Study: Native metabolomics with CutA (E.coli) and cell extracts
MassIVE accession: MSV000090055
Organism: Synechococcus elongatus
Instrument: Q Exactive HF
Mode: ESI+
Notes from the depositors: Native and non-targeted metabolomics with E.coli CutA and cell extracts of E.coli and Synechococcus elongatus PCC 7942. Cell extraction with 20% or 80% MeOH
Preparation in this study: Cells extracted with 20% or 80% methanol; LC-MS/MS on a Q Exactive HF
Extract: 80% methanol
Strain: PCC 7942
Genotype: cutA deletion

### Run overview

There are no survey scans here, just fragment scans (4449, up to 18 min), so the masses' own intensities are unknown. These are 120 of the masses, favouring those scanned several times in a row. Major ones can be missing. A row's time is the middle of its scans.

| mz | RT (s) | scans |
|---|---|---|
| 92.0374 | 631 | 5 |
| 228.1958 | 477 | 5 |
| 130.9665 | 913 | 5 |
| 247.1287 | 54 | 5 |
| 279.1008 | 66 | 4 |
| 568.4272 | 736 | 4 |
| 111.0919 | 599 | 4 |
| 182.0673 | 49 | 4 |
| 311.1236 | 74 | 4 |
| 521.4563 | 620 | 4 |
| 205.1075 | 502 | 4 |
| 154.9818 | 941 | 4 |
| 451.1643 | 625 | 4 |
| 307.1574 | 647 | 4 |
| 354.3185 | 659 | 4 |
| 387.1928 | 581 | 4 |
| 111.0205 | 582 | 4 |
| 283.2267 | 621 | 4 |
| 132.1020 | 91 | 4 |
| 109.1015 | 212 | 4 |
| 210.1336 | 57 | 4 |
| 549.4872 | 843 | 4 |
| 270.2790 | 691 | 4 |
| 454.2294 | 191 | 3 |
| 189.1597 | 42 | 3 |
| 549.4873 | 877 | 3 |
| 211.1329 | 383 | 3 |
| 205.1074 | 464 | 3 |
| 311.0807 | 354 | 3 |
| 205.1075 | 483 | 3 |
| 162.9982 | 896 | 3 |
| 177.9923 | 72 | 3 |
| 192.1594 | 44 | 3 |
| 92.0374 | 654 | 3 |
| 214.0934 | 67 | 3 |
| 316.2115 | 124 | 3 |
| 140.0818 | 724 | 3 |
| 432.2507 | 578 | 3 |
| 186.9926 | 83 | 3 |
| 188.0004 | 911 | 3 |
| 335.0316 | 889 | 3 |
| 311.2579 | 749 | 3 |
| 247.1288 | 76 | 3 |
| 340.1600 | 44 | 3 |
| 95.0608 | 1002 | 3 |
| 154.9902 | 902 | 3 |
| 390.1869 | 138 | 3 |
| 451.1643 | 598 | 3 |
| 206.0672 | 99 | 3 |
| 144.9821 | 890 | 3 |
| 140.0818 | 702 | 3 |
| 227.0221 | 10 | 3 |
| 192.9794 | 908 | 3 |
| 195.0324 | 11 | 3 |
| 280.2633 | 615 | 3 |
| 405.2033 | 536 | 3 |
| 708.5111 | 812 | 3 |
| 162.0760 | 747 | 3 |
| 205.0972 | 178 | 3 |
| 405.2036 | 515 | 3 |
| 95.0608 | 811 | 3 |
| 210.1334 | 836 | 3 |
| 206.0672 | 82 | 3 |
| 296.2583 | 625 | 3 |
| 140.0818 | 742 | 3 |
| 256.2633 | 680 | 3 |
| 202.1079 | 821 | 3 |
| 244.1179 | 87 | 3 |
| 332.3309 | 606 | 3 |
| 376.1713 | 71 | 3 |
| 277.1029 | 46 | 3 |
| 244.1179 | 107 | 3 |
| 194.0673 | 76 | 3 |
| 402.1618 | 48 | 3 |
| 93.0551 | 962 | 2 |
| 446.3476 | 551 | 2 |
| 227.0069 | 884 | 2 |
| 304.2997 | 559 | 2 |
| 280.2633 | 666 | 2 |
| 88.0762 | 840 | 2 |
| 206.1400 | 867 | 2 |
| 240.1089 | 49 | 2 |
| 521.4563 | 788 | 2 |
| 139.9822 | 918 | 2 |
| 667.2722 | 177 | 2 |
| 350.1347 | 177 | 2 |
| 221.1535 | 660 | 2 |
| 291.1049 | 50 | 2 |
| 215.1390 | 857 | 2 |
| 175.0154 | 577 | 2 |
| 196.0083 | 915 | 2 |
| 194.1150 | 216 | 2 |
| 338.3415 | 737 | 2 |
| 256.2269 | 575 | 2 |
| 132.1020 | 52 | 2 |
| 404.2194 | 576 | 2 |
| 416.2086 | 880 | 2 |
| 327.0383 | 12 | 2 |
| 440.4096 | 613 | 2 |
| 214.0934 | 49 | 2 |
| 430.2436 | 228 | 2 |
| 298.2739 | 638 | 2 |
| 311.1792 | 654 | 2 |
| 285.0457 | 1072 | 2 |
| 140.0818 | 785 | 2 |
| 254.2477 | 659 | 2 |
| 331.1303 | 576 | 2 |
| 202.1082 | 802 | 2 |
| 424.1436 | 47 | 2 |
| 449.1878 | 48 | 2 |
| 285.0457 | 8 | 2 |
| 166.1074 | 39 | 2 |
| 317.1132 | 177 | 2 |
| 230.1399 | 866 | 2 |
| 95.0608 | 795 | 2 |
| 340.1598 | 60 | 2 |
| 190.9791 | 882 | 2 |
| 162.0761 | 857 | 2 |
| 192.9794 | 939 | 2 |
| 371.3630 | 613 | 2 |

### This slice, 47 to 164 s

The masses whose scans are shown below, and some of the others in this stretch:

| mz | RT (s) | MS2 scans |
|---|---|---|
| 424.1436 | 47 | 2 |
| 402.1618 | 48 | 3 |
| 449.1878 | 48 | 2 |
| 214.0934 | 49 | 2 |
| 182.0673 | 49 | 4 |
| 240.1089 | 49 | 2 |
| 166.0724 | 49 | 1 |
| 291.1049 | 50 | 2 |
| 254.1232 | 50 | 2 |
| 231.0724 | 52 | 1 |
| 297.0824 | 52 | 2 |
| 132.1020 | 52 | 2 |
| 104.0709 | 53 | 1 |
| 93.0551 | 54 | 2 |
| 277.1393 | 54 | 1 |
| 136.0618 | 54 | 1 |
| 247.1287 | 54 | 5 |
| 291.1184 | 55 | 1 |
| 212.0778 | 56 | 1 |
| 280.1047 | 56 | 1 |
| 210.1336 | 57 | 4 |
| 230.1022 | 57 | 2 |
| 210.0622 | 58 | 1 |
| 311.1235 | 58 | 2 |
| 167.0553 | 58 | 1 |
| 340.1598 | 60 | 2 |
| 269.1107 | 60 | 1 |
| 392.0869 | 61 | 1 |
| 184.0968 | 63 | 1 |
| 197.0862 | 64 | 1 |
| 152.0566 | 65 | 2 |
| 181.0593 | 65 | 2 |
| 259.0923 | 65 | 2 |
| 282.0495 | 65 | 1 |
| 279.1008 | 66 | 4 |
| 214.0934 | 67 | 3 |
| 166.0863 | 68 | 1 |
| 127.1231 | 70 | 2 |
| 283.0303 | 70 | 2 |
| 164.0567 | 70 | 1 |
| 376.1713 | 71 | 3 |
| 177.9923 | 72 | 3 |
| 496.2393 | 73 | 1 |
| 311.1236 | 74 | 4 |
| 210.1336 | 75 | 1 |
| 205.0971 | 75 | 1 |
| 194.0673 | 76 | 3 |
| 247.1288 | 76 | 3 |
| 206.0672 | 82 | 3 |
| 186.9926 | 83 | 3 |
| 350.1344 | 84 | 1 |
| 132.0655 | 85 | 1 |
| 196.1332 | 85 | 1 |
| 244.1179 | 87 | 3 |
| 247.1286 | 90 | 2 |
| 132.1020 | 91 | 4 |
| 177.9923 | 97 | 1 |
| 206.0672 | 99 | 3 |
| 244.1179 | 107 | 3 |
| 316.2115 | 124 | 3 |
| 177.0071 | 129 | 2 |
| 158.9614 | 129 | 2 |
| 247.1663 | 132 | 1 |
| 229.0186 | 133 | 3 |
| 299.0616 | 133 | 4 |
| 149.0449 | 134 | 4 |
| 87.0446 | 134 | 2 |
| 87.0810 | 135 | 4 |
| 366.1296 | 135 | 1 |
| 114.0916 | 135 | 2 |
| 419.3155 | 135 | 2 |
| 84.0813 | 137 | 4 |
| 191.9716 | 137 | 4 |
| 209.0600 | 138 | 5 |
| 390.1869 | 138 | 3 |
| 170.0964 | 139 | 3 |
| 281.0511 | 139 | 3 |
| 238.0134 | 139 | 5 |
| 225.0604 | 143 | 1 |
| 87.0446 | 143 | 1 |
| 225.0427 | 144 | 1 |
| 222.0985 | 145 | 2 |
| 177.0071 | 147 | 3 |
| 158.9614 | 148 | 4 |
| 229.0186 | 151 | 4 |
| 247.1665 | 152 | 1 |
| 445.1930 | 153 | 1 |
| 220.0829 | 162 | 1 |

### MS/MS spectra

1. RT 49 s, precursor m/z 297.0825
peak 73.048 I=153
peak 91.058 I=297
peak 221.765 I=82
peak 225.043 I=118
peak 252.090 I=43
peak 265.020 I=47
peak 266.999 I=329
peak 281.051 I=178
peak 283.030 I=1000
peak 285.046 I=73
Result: Reads as iron adduct ion (FeC10H25O4S+).

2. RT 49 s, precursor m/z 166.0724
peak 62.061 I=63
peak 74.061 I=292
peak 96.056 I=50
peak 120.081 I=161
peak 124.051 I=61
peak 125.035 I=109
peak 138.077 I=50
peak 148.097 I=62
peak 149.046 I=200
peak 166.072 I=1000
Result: The ion is C6H8N5O+. Possibly formed in the source.

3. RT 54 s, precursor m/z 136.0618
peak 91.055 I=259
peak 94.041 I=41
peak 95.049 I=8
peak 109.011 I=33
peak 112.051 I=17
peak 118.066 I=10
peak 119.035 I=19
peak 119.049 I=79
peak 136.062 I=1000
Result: The ion is C5H6N5+.

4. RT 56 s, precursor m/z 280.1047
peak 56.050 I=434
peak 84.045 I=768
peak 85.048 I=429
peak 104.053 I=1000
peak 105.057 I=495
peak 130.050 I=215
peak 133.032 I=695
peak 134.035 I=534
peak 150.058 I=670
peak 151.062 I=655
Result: [M+H]+ of C10H18N2O5S; best candidate, uncertain: gamma-Glutamylmethionine, CSCCC(NC(=O)CCC(N)C(=O)O)C(=O)O. What was isolated is the M+1 isotope of that ion.

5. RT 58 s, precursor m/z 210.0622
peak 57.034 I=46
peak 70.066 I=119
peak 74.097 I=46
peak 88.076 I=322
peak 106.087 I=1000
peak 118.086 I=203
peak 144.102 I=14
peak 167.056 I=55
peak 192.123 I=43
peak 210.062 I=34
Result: By mass alone: 167.056 C6H7N4O2+, 118.086 C5H12NO2+, 106.087 C4H12NO2+. Ranked ion formulas (unconfirmed): C7H16NO2S2+, score 0.27.

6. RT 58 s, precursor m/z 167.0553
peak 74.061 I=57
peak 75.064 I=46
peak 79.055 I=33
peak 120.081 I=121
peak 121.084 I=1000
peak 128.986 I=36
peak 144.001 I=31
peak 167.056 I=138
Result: By mass alone: 74.061 C3H8NO+.

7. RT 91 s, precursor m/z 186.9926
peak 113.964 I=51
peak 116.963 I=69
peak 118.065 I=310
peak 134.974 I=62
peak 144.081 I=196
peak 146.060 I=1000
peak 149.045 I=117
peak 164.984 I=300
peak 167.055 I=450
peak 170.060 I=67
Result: No confident match or formula.

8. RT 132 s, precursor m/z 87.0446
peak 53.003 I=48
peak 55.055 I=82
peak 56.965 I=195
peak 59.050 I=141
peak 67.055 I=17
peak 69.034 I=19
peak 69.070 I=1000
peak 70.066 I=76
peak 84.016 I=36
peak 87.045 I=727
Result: Neutral losses: CO to 59.050.

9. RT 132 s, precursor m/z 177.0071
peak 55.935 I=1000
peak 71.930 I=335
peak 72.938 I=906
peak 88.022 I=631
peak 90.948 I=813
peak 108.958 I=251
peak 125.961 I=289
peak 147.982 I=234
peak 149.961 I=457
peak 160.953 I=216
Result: Likely inorganic or metal-containing ion.

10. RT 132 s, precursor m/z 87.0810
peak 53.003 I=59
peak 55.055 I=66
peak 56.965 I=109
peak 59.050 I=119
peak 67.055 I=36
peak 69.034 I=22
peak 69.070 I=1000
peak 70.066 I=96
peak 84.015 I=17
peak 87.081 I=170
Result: C5H11O+; most likely C5H10O as [M+H]+. No structure assigned.
Peak formulas, by exact mass:
- 55.055 C4H7+
- 59.050 C3H7O+
- 69.070 C5H9+
- 87.081 C5H11O+ (precursor)
Candidates for C5H10O [M+H]+, with the chance of each:
- 0.28 Pentanal, CCCCC=O
- 0.06 Cyclopentanol, OC1CCCC1
- 0.05 1-Penten-3-ol, C=CC(O)CC
- 0.05 Tetrahydropyran, C1CCOCC1
- 0.56 not listed

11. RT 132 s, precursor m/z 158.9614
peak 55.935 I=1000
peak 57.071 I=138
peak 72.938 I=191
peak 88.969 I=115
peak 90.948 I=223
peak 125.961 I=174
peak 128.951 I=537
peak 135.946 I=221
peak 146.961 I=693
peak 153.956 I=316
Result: Likely salt cluster ion.

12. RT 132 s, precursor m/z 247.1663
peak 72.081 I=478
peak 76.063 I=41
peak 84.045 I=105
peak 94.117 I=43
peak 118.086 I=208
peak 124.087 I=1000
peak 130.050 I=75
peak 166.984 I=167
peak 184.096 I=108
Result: The ion at 124.087 would be the monomer if this is a proton-bound dimer. By mass alone: 130.050 C5H8NO3+, 124.087 C6H10N3+, 118.086 C5H12NO2+, 84.045 C4H6NO+, 72.081 C4H10N+. Ranked ion formulas (unconfirmed): C12H19N6+, score 0.12.

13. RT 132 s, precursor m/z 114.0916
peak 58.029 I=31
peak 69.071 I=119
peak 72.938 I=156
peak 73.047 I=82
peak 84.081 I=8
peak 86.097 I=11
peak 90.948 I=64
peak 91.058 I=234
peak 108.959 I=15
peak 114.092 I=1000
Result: C6H12NO+; most likely C6H11NO as [M+H]+. No structure assigned.

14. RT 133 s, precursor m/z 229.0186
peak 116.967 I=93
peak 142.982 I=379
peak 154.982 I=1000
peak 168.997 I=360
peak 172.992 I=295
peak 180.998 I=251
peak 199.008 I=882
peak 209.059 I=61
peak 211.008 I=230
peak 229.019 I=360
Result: Neutral losses: H2O to 211.008, CH2O to 199.008, C2H4O2 to 168.997.

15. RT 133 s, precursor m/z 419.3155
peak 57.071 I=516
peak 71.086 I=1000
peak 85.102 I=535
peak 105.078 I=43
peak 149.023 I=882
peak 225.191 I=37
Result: Ranked ion formulas (unconfirmed): C26H43O4+, score 0.85. If right, neutral C26H42O4, [M+H]+. Assuming C26H43O4+: peaks explained: 149.023 C8H5O3+, 85.102 C6H13+, 71.086 C5H11+, 57.071 C4H9+. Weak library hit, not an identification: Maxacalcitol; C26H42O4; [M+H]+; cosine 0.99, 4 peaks.

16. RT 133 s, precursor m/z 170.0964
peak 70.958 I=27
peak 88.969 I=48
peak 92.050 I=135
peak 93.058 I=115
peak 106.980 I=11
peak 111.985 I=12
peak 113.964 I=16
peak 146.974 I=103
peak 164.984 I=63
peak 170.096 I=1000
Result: The ion is C12H12N+.

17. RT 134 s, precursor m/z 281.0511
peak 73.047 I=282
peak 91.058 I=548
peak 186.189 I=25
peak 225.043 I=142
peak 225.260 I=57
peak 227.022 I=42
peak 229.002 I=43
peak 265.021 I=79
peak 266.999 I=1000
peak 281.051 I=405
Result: Likely siloxane background ion.

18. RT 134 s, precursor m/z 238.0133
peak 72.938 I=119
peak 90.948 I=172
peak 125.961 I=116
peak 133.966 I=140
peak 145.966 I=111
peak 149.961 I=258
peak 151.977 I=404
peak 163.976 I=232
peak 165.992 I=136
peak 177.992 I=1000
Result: Likely inorganic or metal-containing ion.

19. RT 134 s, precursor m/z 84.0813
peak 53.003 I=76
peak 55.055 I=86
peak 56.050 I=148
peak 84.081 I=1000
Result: Ion formula probably C5H10N+.
Peak formulas, by exact mass:
- 55.055 C4H7+
- 56.050 C3H6N+
- 84.081 C5H10N+ (precursor)
Candidates for C5H9N [M+H]+, with the chance of each:
- 0.10 2-methyl-1-azabicyclo[1.1.1]pentane, CC1C2CN1C2
- 0.07 1,2,3,6-Tetrahydropyridine, C1=CCNCC1
- 0.05 2-Methylbutyronitrile, CCC(C)C#N
- 0.78 not listed

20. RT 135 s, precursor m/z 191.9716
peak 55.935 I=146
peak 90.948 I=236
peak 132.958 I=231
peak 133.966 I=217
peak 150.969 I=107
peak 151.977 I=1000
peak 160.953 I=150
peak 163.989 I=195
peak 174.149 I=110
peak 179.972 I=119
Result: Likely inorganic or metal-containing ion.

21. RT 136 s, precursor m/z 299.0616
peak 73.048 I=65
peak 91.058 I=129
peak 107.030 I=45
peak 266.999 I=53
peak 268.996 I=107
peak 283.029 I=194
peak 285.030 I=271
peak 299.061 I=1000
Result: Likely metal adduct ion.

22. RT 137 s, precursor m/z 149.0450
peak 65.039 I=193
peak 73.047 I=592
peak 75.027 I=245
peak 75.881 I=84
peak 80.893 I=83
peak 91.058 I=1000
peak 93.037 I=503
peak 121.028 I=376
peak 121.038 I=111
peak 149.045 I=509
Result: Unknown.

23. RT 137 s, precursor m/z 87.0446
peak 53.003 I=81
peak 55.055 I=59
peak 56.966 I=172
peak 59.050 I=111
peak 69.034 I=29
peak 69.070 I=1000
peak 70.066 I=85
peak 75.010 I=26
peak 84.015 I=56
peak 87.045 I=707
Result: Neutral losses: CO to 59.050.

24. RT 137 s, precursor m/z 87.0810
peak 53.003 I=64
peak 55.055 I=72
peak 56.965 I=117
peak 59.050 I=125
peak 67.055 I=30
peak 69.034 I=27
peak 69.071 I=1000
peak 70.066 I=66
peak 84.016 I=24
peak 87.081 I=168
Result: C5H11O+; most likely C5H10O as [M+H]+. No structure assigned.
Peak formulas, by exact mass:
- 55.055 C4H7+
- 59.050 C3H7O+
- 69.071 C5H9+
- 87.081 C5H11O+ (precursor)
Candidates for C5H10O [M+H]+, with the chance of each:
- 0.28 Pentanal, CCCCC=O
- 0.06 Cyclopentanol, OC1CCCC1
- 0.05 1-Penten-3-ol, C=CC(O)CC
- 0.05 Tetrahydropyran, C1CCOCC1
- 0.56 not listed

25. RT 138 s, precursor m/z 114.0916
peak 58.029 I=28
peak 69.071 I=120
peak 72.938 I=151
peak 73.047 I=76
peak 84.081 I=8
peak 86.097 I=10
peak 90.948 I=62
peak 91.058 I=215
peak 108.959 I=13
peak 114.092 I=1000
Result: C6H12NO+; most likely C6H11NO as [M+H]+. No structure assigned.

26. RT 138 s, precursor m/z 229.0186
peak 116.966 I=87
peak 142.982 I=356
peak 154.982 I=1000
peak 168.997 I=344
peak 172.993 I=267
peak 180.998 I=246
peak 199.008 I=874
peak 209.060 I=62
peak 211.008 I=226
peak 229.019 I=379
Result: Neutral losses: H2O to 211.008, CH2O to 199.008, C2H4O2 to 168.997.

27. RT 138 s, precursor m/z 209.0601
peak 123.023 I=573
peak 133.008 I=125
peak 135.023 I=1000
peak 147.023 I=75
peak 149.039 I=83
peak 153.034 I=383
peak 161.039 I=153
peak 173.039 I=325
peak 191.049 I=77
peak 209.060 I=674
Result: Neutral losses: 2 H2O to 173.039. Ranked ion formulas (unconfirmed): C14H9O2+, score 0.80.

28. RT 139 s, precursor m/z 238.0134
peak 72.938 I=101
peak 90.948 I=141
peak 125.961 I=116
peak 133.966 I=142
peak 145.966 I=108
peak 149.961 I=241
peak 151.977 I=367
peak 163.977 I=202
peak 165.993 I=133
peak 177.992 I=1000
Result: Likely inorganic or metal-containing ion.

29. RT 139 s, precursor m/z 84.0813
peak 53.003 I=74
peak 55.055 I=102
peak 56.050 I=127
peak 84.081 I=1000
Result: Ion formula probably C5H10N+.
Peak formulas, by exact mass:
- 55.055 C4H7+
- 56.050 C3H6N+
- 84.081 C5H10N+ (precursor)
Candidates for C5H9N [M+H]+, with the chance of each:
- 0.10 2-methyl-1-azabicyclo[1.1.1]pentane, CC1C2CN1C2
- 0.07 1,2,3,6-Tetrahydropyridine, C1=CCNCC1
- 0.05 2-Methylbutyronitrile, CCC(C)C#N
- 0.78 not listed

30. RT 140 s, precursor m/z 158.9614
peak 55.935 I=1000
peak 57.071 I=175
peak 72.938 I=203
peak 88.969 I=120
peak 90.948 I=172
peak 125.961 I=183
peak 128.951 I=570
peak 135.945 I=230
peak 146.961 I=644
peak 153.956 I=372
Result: Likely salt cluster ion.

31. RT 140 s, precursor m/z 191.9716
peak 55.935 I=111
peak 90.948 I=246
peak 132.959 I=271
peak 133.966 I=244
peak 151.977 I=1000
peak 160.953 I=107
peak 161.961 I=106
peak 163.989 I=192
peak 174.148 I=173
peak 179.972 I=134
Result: Likely inorganic or metal-containing ion.

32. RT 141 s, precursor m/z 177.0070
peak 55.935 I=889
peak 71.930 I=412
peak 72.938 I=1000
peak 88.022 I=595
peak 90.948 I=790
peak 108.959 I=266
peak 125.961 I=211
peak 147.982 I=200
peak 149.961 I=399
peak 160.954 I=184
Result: Likely inorganic or metal-containing ion.

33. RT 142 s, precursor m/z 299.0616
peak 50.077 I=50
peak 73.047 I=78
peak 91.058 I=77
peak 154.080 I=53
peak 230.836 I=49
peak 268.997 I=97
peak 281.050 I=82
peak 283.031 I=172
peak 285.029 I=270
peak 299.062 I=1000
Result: Likely metal adduct ion.

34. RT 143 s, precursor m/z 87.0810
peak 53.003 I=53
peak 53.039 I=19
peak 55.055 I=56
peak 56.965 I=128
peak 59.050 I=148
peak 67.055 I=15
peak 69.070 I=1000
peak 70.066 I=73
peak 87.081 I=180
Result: C5H11O+; most likely C5H10O as [M+H]+. No structure assigned.
Peak formulas, by exact mass:
- 55.055 C4H7+
- 59.050 C3H7O+
- 69.070 C5H9+
- 87.081 C5H11O+ (precursor)
Candidates for C5H10O [M+H]+, with the chance of each:
- 0.28 Pentanal, CCCCC=O
- 0.06 Cyclopentanol, OC1CCCC1
- 0.05 1-Penten-3-ol, C=CC(O)CC
- 0.05 Tetrahydropyran, C1CCOCC1
- 0.56 not listed

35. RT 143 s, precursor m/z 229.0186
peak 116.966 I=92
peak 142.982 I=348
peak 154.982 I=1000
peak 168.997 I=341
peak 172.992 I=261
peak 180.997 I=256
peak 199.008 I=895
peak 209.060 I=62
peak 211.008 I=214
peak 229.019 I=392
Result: Neutral losses: H2O to 211.008, CH2O to 199.008, C2H4O2 to 168.997.

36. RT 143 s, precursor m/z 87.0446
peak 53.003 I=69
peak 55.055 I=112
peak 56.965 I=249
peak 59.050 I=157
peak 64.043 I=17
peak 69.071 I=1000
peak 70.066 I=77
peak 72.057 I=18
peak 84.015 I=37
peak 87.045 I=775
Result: Neutral losses: CO to 59.050.

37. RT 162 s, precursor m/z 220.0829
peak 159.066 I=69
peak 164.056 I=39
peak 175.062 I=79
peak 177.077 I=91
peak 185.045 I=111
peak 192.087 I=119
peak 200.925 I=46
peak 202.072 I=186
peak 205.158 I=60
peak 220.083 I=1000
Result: Tentatively 2-amino-6-propanoyl-3H-pteridin-4-one, CCC(=O)c1cnc2nc(N)[nH]c(=O)c2n1 or a related isomer (C9H9N5O2, [M+H]+).
Peak formulas, by exact mass:
- 159.066 C8H7N4+
- 164.056 C6H6N5O+
- 175.062 C8H7N4O+
- 177.077 C8H9N4O+
- 185.045 C9H5N4O+
- 192.087 C8H10N5O+
- 202.072 C9H8N5O+
- 220.083 C9H10N5O2+ (precursor)
Candidates for C9H9N5O2 [M+H]+, with the chance of each:
- 0.46 2-amino-6-propanoyl-3H-pteridin-4-one, CCC(=O)c1cnc2nc(N)[nH]c(=O)c2n1
- 0.07 Nc1nc2n[nH]c(CC#CCO)c2c(=O)[nH]1
- 0.47 not listed

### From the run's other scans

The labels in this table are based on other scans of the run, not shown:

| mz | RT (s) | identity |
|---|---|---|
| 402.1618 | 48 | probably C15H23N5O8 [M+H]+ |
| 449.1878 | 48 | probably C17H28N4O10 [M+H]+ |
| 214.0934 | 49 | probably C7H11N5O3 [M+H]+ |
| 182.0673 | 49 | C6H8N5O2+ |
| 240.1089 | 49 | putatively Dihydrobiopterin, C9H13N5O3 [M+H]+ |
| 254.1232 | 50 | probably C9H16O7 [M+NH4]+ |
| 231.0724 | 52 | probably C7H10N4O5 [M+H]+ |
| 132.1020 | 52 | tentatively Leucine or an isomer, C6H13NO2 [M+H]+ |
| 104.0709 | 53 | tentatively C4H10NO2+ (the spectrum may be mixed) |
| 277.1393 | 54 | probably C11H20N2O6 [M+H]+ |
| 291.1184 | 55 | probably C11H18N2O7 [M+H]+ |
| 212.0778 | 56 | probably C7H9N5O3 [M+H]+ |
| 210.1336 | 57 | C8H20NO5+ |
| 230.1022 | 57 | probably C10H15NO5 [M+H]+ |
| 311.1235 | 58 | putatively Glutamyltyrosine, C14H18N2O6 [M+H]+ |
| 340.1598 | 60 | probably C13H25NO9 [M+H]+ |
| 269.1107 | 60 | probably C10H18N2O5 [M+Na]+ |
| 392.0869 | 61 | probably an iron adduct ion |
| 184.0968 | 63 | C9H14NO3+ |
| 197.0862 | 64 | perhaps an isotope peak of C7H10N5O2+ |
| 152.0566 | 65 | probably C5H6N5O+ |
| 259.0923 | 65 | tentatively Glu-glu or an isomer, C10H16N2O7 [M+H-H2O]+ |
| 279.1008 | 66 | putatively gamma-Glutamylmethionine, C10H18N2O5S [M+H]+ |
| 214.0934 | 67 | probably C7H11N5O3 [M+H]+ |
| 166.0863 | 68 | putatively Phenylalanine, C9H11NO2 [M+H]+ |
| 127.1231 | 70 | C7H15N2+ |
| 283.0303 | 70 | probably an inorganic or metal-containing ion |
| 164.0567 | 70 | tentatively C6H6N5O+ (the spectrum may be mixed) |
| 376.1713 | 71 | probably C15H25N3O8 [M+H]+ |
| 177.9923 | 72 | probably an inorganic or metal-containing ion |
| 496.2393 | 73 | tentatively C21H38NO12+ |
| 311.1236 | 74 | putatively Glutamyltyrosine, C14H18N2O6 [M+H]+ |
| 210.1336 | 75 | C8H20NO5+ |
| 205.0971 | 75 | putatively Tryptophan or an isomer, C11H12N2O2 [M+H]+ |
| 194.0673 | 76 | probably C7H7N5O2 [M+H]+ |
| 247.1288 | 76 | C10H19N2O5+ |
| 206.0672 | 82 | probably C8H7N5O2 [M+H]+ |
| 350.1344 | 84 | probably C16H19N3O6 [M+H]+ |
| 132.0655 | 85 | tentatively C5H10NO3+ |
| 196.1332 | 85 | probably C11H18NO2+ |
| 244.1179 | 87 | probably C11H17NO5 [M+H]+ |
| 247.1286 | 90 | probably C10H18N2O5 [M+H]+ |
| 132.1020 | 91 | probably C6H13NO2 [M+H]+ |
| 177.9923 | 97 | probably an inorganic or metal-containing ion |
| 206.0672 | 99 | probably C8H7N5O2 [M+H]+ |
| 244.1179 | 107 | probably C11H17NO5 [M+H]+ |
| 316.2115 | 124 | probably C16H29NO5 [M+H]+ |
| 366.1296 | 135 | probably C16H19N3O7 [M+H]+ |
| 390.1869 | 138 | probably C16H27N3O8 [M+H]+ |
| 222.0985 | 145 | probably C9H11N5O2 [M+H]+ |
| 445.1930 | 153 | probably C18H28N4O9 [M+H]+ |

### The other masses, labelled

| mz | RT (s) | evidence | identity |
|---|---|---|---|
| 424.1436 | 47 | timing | probably [M+Na]+ of the molecule that gives 402.1618 (C15H23N5O8) |
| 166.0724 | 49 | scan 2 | probably C6H8N5O+ |
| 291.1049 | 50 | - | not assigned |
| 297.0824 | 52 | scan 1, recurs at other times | probably an iron adduct ion (perhaps background, or a peak's tail) |
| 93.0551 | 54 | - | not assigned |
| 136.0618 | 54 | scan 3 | probably C5H6N5+ |
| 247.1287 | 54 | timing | probably [M+NH4]+ of the molecule that gives 230.1022 (C10H15NO5) |
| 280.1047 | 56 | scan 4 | perhaps an isotope peak of C10H19N2O5S+ |
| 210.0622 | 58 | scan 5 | not assigned |
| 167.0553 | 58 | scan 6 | not assigned |
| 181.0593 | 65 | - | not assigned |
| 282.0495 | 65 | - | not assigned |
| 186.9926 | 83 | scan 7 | not assigned |
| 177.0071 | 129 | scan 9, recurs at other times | probably an inorganic or metal-containing ion (perhaps background, or a peak's tail) |
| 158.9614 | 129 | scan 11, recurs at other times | probably a salt cluster ion (perhaps background, or a peak's tail) |
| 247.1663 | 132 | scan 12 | not assigned |
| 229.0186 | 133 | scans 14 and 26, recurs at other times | not assigned (perhaps background, or a peak's tail) |
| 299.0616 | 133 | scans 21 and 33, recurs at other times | probably a metal adduct ion (perhaps background, or a peak's tail) |
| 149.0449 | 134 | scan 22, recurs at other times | not assigned (perhaps background, or a peak's tail) |
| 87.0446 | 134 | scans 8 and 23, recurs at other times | not assigned (perhaps background, or a peak's tail) |
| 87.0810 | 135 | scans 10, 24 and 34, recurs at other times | probably C5H10O [M+H]+ (perhaps background, or a peak's tail) |
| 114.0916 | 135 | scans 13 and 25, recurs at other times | probably C6H11NO [M+H]+ (perhaps background, or a peak's tail) |
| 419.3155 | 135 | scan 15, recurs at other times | not assigned (perhaps background, or a peak's tail) |
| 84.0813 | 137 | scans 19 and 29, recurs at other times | tentatively C5H10N+ (perhaps background, or a peak's tail) |
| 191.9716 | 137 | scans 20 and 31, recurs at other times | probably an inorganic or metal-containing ion (perhaps background, or a peak's tail) |
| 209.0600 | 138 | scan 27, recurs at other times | not assigned (perhaps background, or a peak's tail) |
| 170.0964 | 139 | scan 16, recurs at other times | probably C12H12N+ (perhaps background, or a peak's tail) |
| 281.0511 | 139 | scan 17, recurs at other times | probably a siloxane background ion (perhaps background, or a peak's tail) |
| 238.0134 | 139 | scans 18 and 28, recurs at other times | probably an inorganic or metal-containing ion (perhaps background, or a peak's tail) |
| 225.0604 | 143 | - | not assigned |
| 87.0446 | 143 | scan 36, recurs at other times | not assigned (perhaps background, or a peak's tail) |
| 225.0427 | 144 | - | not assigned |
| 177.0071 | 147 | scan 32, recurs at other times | probably an inorganic or metal-containing ion (perhaps background, or a peak's tail) |
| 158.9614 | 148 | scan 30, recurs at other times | probably a salt cluster ion (perhaps background, or a peak's tail) |
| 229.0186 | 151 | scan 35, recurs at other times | not assigned (perhaps background, or a peak's tail) |
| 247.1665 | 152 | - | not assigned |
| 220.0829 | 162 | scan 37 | tentatively 2-amino-6-propanoyl-3H-pteridin-4-one or an isomer, C9H9N5O2 [M+H]+ |

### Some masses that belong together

- At 48 s, 2 masses probably come from one molecule, C15H23N5O8: 402.1618 [M+H]+ and 424.1436 [M+Na]+.
- At 57 s, 2 masses probably come from one molecule, C10H15NO5: 230.1022 [M+H]+ and 247.1287 [M+NH4]+.